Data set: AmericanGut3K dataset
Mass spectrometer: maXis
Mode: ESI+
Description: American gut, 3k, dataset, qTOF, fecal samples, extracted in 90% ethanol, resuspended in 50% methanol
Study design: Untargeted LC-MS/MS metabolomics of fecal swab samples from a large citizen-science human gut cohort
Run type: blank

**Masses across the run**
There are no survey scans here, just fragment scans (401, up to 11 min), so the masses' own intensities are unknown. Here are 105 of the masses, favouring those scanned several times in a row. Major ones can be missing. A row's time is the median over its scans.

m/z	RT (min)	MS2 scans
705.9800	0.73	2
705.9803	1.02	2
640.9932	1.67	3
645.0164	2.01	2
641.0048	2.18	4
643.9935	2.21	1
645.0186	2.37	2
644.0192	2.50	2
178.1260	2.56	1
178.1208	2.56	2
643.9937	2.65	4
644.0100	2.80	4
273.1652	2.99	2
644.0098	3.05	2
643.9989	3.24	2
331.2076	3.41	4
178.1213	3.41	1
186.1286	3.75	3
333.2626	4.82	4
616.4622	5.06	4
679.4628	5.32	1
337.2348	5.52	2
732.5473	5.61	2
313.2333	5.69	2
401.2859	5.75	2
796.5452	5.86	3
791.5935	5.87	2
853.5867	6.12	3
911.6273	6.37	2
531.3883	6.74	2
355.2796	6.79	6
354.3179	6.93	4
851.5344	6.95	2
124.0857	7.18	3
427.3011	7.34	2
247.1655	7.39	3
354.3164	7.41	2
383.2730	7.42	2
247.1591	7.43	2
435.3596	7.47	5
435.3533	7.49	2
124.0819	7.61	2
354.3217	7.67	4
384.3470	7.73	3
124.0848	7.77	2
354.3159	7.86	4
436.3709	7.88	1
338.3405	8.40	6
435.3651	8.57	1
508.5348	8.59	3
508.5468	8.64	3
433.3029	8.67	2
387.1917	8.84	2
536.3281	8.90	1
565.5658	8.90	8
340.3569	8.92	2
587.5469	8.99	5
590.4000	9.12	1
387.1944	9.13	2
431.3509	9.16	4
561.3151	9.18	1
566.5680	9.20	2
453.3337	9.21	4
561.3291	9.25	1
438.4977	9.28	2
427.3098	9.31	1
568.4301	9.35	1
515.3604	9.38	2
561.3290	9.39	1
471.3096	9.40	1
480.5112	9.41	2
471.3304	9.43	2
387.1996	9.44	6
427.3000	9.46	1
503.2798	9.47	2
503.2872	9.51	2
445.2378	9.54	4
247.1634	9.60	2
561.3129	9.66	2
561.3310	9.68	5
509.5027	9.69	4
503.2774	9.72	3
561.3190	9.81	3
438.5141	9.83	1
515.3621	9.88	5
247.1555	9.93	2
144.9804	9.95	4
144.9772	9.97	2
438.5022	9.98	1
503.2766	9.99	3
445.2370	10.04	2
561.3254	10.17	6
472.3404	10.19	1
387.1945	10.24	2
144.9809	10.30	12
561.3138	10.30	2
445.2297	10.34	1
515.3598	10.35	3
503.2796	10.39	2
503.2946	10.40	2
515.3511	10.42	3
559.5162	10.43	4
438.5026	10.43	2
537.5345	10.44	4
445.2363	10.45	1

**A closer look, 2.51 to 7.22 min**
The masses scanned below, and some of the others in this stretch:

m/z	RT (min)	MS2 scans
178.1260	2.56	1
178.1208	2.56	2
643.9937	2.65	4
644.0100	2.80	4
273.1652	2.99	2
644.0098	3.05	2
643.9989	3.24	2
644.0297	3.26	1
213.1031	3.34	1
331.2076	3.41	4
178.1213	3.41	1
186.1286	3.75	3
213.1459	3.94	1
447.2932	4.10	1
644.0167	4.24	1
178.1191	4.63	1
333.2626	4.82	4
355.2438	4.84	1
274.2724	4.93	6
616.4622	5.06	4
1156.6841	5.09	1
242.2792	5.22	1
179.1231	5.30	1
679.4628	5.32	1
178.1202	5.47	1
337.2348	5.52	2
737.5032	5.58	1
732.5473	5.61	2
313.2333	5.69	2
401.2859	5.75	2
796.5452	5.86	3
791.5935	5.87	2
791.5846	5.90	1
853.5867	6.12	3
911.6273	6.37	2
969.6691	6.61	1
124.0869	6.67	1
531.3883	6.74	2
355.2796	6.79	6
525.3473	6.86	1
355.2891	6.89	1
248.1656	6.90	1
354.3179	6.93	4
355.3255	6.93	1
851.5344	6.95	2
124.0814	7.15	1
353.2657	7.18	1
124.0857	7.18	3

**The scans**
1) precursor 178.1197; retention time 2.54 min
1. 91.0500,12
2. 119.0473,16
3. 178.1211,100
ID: Ion formula probably C9H17NNaO+. A better scan would help confirm this.
Peak assignments: 178.1211: C9H17NNaO+ (precursor) | 119.0473: C6H8NaO+ (C3H9N lost)

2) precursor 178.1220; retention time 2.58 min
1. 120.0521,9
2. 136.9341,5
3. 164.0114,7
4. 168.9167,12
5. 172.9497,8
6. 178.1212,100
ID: Ion formula probably C11H16NO+.

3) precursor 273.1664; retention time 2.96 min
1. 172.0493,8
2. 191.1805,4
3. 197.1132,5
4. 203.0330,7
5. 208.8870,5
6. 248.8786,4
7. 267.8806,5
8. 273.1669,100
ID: Ion formula probably C12H26NaO5+. A better scan would help confirm this.

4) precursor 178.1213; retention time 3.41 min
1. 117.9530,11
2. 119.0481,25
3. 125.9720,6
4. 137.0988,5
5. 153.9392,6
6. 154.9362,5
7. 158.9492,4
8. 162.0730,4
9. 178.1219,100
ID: Ion formula probably C11H16NO+. A better scan would help confirm this.

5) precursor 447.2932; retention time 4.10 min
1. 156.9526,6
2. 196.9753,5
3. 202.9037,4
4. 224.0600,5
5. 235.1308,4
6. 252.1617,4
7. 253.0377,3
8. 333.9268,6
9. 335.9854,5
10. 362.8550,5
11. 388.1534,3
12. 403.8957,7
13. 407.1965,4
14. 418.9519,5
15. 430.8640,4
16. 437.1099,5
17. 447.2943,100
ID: Ion formula probably C21H44NaO8+. This ion alone may not settle the call.

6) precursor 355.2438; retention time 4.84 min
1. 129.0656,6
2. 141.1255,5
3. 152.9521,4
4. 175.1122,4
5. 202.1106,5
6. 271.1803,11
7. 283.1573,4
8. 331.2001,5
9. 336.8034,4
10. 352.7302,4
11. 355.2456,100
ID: Ion formula probably C18H36NaO5+. This ion alone may not settle the call.

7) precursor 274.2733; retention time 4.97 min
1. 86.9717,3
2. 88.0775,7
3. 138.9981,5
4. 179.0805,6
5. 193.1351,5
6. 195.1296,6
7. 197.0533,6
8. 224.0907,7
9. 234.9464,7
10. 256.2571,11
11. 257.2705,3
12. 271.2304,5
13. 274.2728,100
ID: Ion formula probably C16H36NO2+.

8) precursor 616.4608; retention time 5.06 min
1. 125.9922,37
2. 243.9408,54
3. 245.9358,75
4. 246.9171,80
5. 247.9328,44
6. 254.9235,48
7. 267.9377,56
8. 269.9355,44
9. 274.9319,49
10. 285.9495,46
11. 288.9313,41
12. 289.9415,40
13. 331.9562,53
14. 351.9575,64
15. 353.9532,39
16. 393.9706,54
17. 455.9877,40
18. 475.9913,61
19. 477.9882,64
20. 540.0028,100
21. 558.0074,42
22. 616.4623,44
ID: Ion formula probably C30H66NO11+. A better scan would help confirm this. Much of the strong signal is not assigned to this ion.

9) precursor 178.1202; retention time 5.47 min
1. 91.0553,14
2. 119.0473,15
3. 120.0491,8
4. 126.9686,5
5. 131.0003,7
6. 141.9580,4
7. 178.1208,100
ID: Ion formula probably C9H17NNaO+. A better scan would help confirm this.

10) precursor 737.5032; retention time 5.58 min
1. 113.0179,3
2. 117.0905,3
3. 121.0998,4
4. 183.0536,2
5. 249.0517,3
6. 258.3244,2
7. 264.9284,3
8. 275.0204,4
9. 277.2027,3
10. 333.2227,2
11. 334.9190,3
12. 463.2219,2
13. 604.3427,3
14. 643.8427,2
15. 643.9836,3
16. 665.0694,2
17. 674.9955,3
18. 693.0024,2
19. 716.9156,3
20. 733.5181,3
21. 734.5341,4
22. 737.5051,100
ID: Ion formula probably C36H74NaO13+. This ion alone may not settle the call.

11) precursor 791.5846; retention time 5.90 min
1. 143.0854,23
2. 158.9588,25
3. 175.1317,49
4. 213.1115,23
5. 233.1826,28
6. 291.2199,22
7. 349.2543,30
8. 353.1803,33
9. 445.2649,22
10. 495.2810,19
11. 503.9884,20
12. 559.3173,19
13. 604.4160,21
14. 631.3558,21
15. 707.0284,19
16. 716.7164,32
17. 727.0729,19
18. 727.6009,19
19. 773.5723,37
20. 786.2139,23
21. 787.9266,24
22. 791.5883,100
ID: Ion formula probably C42H84N2O9P+. A better scan would help confirm this.

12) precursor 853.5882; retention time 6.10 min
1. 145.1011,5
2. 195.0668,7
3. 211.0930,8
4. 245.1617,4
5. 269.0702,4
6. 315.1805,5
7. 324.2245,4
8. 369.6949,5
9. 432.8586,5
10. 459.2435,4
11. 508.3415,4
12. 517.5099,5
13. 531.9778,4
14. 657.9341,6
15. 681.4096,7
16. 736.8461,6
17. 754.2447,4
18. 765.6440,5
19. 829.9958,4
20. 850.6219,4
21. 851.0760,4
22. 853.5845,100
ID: Ion formula probably C42H86NaO15+. This ion alone may not settle the call.

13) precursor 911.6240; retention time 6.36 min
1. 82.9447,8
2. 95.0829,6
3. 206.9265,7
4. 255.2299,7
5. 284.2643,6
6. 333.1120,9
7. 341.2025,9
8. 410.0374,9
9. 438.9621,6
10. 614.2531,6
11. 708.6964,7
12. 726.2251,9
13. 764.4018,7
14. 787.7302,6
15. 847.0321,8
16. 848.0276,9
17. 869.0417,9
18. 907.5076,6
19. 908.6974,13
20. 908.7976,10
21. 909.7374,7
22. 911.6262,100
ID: Ion formula probably C45H92NaO16+. This ion alone may not settle the call.

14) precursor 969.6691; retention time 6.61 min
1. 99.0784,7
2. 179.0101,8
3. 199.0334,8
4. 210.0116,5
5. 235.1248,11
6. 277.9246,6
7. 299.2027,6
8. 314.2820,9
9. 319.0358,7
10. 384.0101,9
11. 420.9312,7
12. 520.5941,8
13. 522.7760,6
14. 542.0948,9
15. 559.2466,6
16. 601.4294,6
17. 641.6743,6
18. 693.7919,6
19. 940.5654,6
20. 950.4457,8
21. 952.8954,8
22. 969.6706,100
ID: Ion formula probably C48H98NaO17+. This ion alone may not settle the call.

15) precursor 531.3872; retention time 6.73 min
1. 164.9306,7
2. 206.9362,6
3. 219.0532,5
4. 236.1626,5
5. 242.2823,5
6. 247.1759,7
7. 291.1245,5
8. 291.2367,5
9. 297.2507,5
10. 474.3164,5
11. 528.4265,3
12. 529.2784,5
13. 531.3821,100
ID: Ion formula probably C27H56NaO8+. This ion alone may not settle the call.

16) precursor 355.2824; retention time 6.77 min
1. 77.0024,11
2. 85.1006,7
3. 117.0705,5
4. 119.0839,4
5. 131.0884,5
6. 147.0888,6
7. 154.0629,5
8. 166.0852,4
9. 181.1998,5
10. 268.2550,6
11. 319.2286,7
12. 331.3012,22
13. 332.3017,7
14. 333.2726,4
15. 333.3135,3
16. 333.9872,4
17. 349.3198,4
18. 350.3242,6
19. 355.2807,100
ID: Low-mass fragments fit 117.0705 C9H9+, 85.1006 C6H13+.

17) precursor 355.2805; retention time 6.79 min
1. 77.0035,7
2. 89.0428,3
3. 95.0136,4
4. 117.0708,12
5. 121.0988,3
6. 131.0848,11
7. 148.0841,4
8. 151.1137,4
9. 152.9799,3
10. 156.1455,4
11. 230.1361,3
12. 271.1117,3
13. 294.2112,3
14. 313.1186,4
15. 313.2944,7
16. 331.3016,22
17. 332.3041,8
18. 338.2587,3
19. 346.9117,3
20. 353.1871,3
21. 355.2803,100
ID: Ion formula probably C19H40NaO4+. This ion alone may not settle the call.

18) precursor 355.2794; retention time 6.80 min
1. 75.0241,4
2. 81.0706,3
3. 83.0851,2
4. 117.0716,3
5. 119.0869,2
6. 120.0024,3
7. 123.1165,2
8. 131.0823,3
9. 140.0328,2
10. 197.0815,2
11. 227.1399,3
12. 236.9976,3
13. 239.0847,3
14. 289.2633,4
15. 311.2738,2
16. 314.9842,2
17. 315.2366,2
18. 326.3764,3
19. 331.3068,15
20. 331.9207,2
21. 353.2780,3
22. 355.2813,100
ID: Ion formula probably C19H40NaO4+. This ion alone may not settle the call.

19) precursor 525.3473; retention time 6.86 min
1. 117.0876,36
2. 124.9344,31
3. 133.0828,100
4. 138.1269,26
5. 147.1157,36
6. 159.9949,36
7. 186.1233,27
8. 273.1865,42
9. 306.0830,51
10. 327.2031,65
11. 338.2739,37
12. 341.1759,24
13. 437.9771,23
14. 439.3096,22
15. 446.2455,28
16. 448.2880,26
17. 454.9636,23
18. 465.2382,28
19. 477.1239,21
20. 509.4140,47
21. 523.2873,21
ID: Low-mass fragments fit 147.1157 C11H15+, 138.1269 C9H16N+.

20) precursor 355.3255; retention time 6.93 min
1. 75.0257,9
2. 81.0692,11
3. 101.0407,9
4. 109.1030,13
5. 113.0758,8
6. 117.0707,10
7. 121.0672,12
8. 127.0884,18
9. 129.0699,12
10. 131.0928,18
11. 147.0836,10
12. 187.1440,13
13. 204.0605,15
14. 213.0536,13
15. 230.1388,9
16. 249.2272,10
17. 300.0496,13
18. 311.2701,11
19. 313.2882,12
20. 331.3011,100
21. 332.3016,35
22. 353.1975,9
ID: Low-mass fragments fit 129.0699 C10H9+, 81.0692 C6H9+.

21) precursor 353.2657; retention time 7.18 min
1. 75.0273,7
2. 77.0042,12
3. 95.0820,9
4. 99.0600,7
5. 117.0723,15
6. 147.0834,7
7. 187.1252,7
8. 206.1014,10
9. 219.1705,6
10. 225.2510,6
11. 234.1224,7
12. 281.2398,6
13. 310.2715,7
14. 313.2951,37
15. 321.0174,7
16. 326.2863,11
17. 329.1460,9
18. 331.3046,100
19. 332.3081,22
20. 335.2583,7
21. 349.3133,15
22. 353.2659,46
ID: Composition C19H38NaO4+; not identified further. This ion alone may not settle the call. Much of the strong signal is not assigned to this ion.

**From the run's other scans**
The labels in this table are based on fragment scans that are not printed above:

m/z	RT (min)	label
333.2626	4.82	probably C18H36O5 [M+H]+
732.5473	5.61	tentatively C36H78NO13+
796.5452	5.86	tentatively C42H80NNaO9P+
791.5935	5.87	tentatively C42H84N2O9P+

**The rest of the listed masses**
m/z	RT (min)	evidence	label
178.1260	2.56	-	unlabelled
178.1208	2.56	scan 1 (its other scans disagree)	tentatively C9H17NNaO+
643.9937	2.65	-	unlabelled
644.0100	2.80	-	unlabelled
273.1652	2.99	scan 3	tentatively C12H26NaO5+
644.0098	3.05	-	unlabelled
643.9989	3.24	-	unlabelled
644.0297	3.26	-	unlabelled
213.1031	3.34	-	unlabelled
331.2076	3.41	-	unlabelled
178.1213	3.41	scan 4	tentatively C11H16NO+
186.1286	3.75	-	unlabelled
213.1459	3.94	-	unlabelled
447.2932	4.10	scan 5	tentatively C21H44NaO8+
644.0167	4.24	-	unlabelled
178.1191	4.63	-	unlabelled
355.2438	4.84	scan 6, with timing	probably [M+Na]+ of the molecule that gives 333.2626 (C18H36O5)
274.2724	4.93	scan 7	tentatively C16H36NO2+
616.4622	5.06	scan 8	tentatively C30H66NO11+ (the spectrum may be mixed)
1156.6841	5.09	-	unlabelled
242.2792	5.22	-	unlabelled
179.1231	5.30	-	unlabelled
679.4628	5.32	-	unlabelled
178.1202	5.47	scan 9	tentatively C9H17NNaO+
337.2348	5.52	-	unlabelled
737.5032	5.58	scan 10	tentatively C36H74NaO13+
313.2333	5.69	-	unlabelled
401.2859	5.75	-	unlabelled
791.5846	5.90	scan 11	tentatively C42H84N2O9P+
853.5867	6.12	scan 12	tentatively C42H86NaO15+
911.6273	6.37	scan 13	tentatively C45H92NaO16+
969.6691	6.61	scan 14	tentatively C48H98NaO17+
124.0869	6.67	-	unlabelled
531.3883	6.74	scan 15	tentatively C27H56NaO8+
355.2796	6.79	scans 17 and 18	tentatively C19H40NaO4+
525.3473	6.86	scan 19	unlabelled
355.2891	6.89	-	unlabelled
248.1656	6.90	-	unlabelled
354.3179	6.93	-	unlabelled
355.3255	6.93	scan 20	unlabelled
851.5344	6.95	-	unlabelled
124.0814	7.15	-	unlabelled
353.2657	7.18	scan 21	probably C19H38NaO4+ (the spectrum may be mixed)
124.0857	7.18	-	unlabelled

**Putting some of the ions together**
- At 4.82 min, 2 masses probably come from one molecule, C18H36O5: 333.2626 [M+H]+ and 355.2438 [M+Na]+.